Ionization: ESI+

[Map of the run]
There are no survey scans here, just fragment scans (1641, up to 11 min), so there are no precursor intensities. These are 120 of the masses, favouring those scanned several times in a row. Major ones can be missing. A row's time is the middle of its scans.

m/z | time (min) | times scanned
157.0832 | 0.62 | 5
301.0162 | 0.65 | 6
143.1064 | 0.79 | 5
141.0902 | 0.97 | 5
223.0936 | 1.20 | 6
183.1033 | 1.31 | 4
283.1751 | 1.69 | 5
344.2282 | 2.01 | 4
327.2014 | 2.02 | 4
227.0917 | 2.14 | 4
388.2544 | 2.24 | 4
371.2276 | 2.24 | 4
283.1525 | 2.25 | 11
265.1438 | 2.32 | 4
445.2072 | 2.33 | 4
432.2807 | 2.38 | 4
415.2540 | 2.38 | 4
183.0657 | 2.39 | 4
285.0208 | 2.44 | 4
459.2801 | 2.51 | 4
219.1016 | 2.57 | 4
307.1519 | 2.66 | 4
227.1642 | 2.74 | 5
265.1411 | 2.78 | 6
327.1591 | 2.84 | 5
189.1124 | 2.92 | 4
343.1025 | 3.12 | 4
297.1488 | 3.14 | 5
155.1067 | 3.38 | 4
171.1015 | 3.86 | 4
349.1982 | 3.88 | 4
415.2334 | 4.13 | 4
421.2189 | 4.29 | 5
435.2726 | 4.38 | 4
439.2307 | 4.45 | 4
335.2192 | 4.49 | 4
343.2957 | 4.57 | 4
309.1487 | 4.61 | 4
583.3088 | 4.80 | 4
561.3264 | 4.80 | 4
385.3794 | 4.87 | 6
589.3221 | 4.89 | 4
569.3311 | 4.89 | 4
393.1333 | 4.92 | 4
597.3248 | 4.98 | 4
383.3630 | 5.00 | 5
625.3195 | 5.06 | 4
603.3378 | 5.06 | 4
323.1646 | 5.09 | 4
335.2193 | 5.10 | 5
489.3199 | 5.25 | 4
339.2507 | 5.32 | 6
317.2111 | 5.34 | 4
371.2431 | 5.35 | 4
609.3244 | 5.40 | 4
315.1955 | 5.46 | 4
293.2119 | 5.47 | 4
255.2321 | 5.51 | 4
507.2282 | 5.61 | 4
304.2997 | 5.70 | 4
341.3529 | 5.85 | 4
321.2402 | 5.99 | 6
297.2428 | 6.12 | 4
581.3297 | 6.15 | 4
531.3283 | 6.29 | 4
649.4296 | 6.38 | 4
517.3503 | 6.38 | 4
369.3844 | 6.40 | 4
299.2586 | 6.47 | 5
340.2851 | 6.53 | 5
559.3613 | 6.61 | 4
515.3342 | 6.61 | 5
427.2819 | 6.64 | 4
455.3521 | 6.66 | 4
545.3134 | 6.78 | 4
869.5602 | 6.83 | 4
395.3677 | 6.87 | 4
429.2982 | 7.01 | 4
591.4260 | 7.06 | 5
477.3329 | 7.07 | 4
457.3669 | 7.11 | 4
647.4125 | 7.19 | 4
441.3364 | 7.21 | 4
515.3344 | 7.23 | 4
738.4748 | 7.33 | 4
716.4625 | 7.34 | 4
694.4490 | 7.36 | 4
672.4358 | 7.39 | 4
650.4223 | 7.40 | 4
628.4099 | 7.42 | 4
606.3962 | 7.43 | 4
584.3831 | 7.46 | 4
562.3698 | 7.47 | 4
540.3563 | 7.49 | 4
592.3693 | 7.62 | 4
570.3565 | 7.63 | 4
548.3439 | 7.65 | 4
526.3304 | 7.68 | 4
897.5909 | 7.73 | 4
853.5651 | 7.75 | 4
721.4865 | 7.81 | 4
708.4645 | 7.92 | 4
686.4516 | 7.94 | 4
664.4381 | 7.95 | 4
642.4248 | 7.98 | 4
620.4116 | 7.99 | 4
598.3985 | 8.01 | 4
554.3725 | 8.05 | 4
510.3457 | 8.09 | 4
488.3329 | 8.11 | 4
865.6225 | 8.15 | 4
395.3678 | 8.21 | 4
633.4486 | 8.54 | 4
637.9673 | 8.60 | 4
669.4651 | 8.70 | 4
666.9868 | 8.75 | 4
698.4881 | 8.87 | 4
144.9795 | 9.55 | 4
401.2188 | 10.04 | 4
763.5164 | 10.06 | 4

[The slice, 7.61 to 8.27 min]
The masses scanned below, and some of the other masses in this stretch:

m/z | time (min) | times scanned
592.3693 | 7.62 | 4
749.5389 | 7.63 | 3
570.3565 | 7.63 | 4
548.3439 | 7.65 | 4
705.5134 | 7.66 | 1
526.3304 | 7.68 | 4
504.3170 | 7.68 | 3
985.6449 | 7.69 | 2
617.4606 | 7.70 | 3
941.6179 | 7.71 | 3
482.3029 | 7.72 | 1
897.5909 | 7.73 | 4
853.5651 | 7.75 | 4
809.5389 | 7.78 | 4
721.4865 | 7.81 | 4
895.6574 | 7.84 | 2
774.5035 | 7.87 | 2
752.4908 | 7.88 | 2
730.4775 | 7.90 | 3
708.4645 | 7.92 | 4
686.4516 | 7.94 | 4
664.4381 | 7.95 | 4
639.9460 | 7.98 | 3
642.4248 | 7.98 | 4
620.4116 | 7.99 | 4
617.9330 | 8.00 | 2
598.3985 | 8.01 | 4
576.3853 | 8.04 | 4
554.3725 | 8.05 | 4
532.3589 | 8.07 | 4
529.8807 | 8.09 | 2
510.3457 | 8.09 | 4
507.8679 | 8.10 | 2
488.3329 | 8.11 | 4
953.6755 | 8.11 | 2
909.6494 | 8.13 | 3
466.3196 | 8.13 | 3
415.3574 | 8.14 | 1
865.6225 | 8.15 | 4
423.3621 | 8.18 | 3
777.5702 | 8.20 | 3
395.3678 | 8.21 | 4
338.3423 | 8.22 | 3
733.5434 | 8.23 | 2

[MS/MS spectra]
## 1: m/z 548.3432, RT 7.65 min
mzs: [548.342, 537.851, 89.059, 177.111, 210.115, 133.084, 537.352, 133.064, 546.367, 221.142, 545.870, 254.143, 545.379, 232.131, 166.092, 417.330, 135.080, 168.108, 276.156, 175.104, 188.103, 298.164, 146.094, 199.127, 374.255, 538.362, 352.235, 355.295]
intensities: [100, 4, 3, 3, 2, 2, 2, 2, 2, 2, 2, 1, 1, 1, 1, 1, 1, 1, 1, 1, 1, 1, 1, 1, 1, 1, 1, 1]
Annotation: Small ions: 135.080 C9H11O+, 89.059 C4H9O2+.

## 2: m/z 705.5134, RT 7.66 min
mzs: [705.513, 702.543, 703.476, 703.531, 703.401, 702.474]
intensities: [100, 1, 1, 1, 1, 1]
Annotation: Best ion formula, uncertain: C36H74NaO11+. Another ion of the same compound would help confirm this.

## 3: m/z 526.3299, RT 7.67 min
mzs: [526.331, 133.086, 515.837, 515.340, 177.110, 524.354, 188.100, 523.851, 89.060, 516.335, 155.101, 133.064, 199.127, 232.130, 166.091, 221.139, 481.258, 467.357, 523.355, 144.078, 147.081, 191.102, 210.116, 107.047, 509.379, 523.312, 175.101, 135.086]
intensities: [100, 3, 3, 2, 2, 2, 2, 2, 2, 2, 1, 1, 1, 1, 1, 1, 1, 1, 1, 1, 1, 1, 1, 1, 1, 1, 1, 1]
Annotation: Small ions: 133.086 C6H13O3+, 89.060 C4H9O2+.

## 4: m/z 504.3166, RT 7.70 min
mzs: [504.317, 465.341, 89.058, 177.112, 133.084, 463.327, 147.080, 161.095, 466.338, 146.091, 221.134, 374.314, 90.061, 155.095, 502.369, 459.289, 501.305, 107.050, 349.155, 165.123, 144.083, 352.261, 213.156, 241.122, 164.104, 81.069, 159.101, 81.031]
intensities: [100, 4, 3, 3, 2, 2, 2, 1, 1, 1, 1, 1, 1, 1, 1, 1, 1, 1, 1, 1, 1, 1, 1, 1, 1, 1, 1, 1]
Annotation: Best ion formula, uncertain: C25H46NO9+. This scan alone may not settle the call.

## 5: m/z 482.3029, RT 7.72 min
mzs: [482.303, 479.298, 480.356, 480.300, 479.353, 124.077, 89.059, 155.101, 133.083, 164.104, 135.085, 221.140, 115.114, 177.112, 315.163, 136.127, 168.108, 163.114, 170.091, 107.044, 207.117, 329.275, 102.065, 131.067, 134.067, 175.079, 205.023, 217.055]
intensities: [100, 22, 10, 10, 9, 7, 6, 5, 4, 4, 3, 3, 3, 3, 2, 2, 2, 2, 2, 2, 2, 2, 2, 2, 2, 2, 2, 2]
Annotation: Small ions: 102.065 C3H8N3O+, 89.059 C4H9O2+.

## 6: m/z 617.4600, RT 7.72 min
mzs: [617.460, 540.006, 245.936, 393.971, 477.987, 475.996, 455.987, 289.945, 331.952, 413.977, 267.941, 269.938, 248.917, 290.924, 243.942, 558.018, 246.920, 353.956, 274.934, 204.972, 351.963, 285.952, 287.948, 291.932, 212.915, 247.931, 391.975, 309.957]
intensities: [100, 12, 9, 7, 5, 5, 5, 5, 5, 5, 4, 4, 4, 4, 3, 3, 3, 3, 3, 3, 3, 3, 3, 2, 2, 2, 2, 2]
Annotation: Best ion formula, uncertain: C32H66NaO9+. Another ion of the same compound would help confirm this.

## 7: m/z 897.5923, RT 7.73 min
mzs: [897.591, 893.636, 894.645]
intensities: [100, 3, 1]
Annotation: Best ion formula, uncertain: C44H90KO15+. Another ion of the same compound would help confirm this.

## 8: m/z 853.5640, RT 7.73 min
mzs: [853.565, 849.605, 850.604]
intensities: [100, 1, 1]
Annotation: Best ion formula, uncertain: C42H86KO14+. Another ion of the same compound would help confirm this.

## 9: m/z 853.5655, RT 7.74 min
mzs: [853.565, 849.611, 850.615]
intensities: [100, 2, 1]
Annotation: Best ion formula, uncertain: C42H86KO14+. Another ion of the same compound would help confirm this.

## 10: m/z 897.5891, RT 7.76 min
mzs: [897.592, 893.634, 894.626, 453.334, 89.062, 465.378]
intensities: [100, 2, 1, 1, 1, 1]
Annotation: Best ion formula, uncertain: C44H90KO15+. Another ion of the same compound would help confirm this.

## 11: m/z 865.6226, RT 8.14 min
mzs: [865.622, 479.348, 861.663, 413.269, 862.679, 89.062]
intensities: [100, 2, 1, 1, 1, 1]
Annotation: Best ion formula, uncertain: C44H90NaO14+. Another ion of the same compound would help confirm this.

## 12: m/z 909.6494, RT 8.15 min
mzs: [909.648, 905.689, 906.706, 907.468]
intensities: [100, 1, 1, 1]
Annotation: Best ion formula, uncertain: C46H94NaO15+. Another ion of the same compound would help confirm this.

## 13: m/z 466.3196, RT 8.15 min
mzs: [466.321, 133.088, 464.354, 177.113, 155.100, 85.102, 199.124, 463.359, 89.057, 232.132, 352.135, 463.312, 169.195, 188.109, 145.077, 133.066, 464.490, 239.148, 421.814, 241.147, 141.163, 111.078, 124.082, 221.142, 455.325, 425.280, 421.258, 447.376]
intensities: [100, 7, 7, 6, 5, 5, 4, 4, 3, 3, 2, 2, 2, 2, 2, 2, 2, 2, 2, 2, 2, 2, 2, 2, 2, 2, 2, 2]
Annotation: Small ions: 169.195 C12H25+, 141.163 C10H21+.

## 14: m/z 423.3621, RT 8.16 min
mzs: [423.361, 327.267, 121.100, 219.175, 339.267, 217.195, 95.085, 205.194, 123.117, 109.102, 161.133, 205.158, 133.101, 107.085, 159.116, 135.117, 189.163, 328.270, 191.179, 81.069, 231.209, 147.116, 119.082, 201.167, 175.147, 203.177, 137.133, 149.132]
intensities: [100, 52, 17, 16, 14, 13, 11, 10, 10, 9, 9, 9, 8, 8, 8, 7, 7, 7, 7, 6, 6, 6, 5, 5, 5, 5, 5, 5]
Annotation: Likely formula C30H46O ([M+H]+, ion C30H47O+).
Annotated peaks:
- 81.069 = C6H9+
- 95.085 = C7H11+
- 107.085 = C8H11+
- 109.102 = C8H13+
- 121.100 = C9H13+
- 123.117 = C9H15+
- 133.101 = C10H13+
- 135.117 = C10H15+
- 137.133 = C10H17+
- 147.116 = C11H15+
- 149.132 = C11H17+
- 159.116 = C12H15+
- 161.133 = C12H17+
- 175.147 = C13H19+
- 189.163 = C14H21+
- 191.179 = C14H23+
- 205.158 = C14H21O+
- 205.194 = C15H25+
- 217.195 = C16H25+
- 219.175 = C15H23O+
- 327.267 = C23H35O+ (C7H12 lost)
- 339.267 = C24H35O+ (C6H12 lost)
- 423.361 = precursor

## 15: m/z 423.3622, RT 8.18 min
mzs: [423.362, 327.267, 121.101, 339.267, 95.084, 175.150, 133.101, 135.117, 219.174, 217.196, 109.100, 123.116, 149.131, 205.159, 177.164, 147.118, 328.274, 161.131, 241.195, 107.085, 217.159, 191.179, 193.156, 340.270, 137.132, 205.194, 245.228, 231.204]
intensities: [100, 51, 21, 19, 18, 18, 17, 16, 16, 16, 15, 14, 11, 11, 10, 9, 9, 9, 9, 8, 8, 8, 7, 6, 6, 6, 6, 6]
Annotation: Likely formula C30H46O ([M+H]+, ion C30H47O+).
Annotated peaks:
- 107.085 = C8H11+
- 121.101 = C9H13+
- 123.116 = C9H15+
- 133.101 = C10H13+
- 135.117 = C10H15+
- 137.132 = C10H17+
- 177.164 = C13H21+
- 191.179 = C14H23+
- 205.159 = C14H21O+
- 205.194 = C15H25+
- 217.159 = C15H21O+
- 219.174 = C15H23O+
- 241.195 = C18H25+ (C12H22O lost)
- 327.267 = C23H35O+ (C7H12 lost)
- 328.274 = C23H36O+•
- 339.267 = C24H35O+ (C6H12 lost)
- 423.362 = precursor

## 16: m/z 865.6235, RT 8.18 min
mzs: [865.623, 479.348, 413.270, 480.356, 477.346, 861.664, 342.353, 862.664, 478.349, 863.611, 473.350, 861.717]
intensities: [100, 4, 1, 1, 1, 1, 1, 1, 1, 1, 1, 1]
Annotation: Best ion formula, uncertain: C44H90NaO14+. Another ion of the same compound would help confirm this.

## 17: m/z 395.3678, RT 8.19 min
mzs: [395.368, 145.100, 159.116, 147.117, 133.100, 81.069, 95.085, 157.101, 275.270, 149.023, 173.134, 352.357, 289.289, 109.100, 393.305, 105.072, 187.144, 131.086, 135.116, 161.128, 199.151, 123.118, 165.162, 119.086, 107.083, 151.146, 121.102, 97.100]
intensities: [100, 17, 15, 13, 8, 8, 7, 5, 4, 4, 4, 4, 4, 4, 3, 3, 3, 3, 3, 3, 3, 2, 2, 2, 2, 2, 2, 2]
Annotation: Ion formula C29H47+; adduct and structure open. This scan alone may not settle the call.

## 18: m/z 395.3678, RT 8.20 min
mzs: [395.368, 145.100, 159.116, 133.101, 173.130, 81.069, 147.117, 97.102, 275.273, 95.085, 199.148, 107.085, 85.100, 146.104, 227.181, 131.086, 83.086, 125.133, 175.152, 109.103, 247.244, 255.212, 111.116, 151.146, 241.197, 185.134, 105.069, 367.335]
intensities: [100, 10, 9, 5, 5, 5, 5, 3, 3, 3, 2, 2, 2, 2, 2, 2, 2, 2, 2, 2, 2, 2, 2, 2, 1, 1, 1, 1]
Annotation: Best ion formula, uncertain: C29H47+. Likely class: Steroids and steroid derivatives.
Possible structures (probability):
- 19% Ikshusterol, CCC(CCC(C)C1CCC2C3C(O)C=C4CC(O)CCC4(C)C3CCC12C)C(C)C as [M+H-2H2O]+
- 4% Stigmast-4-ene-3,6-diol, CCC(CCC(C)C1CCC2C3CC(O)C4=CC(O)CCC4(C)C3CCC12C)C(C)C as [M+H-2H2O]+
- 4% CCC(CCC(C)C1CCC2C3C=CC4=CC=CCC4(C)C3CCC12C)C(C)C as [M+H]+
- 73% none of these
Annotated peaks:
- 81.069 = C6H9+
- 85.100 = C6H13+
- 95.085 = C7H11+
- 97.102 = C7H13+
- 107.085 = C8H11+
- 111.116 = C8H15+
- 125.133 = C9H17+
- 131.086 = C10H11+
- 133.101 = C10H13+
- 145.100 = C11H13+
- 147.117 = C11H15+
- 159.116 = C12H15+
- 199.148 = C15H19+ (C14H28 lost)
- 275.273 = C20H35+ (C9H12 lost)
- 367.335 = C27H43+ (C2H4 lost)
- 395.368 = precursor

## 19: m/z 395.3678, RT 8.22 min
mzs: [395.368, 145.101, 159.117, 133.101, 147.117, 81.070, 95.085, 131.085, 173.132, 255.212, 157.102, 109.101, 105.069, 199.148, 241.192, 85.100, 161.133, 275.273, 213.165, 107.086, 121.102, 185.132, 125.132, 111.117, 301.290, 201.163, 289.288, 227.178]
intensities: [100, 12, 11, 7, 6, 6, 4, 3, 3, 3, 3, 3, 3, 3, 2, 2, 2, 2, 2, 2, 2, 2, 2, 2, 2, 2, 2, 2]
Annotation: Best ion formula, uncertain: C29H47+.
Possible structures (probability):
- 19% Ikshusterol, CCC(CCC(C)C1CCC2C3C(O)C=C4CC(O)CCC4(C)C3CCC12C)C(C)C as [M+H-2H2O]+
- 4% Stigmast-4-ene-3,6-diol, CCC(CCC(C)C1CCC2C3CC(O)C4=CC(O)CCC4(C)C3CCC12C)C(C)C as [M+H-2H2O]+
- 4% CCC(CCC(C)C1CCC2C3C=CC4=CC=CCC4(C)C3CCC12C)C(C)C as [M+H]+
- 73% none of these
Annotated peaks:
- 81.070 = C6H9+
- 85.100 = C6H13+
- 95.085 = C7H11+
- 105.069 = C8H9+
- 107.086 = C8H11+
- 109.101 = C8H13+
- 111.117 = C8H15+
- 125.132 = C9H17+
- 131.085 = C10H11+
- 133.101 = C10H13+
- 145.101 = C11H13+
- 147.117 = C11H15+
- 157.102 = C12H13+
- 159.117 = C12H15+
- 161.133 = C12H17+
- 173.132 = C13H17+
- 185.132 = C14H17+
- 199.148 = C15H19+ (C14H28 lost)
- 201.163 = C15H21+ (C14H26 lost)
- 275.273 = C20H35+ (C9H12 lost)
- 289.288 = C21H37+ (C8H10 lost)
- 301.290 = C22H37+ (C7H10 lost)
- 395.368 = precursor

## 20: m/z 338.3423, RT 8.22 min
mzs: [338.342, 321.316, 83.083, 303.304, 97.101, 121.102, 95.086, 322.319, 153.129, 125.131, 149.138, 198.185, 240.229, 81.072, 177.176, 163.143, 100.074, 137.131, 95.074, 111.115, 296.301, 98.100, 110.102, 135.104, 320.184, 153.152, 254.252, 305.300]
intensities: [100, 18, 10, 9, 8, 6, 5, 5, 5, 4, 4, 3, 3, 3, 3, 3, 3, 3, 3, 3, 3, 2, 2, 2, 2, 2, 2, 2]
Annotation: Probably FA 22:1 amide, C22H43NO, as [M+H]+.

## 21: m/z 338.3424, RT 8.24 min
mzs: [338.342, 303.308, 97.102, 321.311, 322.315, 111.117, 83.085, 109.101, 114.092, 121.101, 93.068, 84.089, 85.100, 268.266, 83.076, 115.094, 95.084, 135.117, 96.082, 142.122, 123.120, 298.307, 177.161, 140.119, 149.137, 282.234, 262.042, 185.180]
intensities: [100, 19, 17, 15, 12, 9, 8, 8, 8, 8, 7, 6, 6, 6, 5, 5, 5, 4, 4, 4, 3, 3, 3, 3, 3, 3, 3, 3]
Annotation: Ion formula C22H44NO+; adduct and structure open.

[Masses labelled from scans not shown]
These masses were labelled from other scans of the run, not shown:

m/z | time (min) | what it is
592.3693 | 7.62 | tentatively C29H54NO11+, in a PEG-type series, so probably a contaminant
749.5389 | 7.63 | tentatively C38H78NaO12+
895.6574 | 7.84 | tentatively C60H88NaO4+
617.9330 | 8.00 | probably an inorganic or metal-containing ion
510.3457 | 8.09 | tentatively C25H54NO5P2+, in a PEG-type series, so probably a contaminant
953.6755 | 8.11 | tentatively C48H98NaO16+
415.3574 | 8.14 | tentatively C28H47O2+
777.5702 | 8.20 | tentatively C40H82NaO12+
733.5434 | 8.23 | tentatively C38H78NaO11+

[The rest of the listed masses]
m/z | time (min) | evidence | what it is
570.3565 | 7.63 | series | likely a PEG-type polymer or detergent, in a series 44.026 Da apart in neutral mass
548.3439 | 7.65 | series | likely a PEG-type polymer or detergent, in a series 44.026 Da apart in neutral mass
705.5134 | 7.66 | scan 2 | tentatively C36H74NaO11+
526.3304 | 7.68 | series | likely a PEG-type polymer or detergent, in a series 44.026 Da apart in neutral mass
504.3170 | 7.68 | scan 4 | tentatively C25H46NO9+, in a PEG-type series, so probably a contaminant
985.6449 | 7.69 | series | likely a PEG-type polymer or detergent, in a series 44.026 Da apart in neutral mass
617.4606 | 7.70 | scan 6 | tentatively C32H66NaO9+
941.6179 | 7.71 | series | likely a PEG-type polymer or detergent, in a series 44.026 Da apart in neutral mass
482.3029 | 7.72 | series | likely a PEG-type polymer or detergent, in a series 44.026 Da apart in neutral mass
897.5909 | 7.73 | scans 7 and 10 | tentatively C44H90KO15+, in a PEG-type series, so probably a contaminant
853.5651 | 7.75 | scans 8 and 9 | tentatively C42H86KO14+, in a PEG-type series, so probably a contaminant
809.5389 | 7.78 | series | likely a PEG-type polymer or detergent, in a series 44.026 Da apart in neutral mass
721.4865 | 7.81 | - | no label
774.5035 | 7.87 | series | likely a PEG-type polymer or detergent, in a series 44.026 Da apart in neutral mass
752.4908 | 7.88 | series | likely a PEG-type polymer or detergent, in a series 44.026 Da apart in neutral mass
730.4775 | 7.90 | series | likely a PEG-type polymer or detergent, in a series 44.026 Da apart in neutral mass
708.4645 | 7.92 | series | likely a PEG-type polymer or detergent, in a series 44.026 Da apart in neutral mass
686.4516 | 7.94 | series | likely a PEG-type polymer or detergent, in a series 44.026 Da apart in neutral mass
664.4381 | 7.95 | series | likely a PEG-type polymer or detergent, in a series 44.026 Da apart in neutral mass
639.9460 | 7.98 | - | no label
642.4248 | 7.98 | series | likely a PEG-type polymer or detergent, in a series 44.026 Da apart in neutral mass
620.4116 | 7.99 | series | likely a PEG-type polymer or detergent, in a series 44.026 Da apart in neutral mass
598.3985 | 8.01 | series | likely a PEG-type polymer or detergent, in a series 44.026 Da apart in neutral mass
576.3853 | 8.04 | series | likely a PEG-type polymer or detergent, in a series 44.026 Da apart in neutral mass
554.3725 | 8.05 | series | likely a PEG-type polymer or detergent, in a series 44.026 Da apart in neutral mass
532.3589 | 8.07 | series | likely a PEG-type polymer or detergent, in a series 44.026 Da apart in neutral mass
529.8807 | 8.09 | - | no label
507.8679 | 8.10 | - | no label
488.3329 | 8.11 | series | likely a PEG-type polymer or detergent, in a series 44.026 Da apart in neutral mass
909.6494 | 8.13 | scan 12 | tentatively C46H94NaO15+
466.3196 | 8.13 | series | likely a PEG-type polymer or detergent, in a series 44.026 Da apart in neutral mass
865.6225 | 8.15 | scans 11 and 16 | tentatively C44H90NaO14+
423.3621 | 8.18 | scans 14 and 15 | probably C30H46O [M+H]+
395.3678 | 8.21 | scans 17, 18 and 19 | probably C29H47+
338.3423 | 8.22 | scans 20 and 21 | likely FA 22:1 amide, C22H43NO [M+H]+, usually a lab contaminant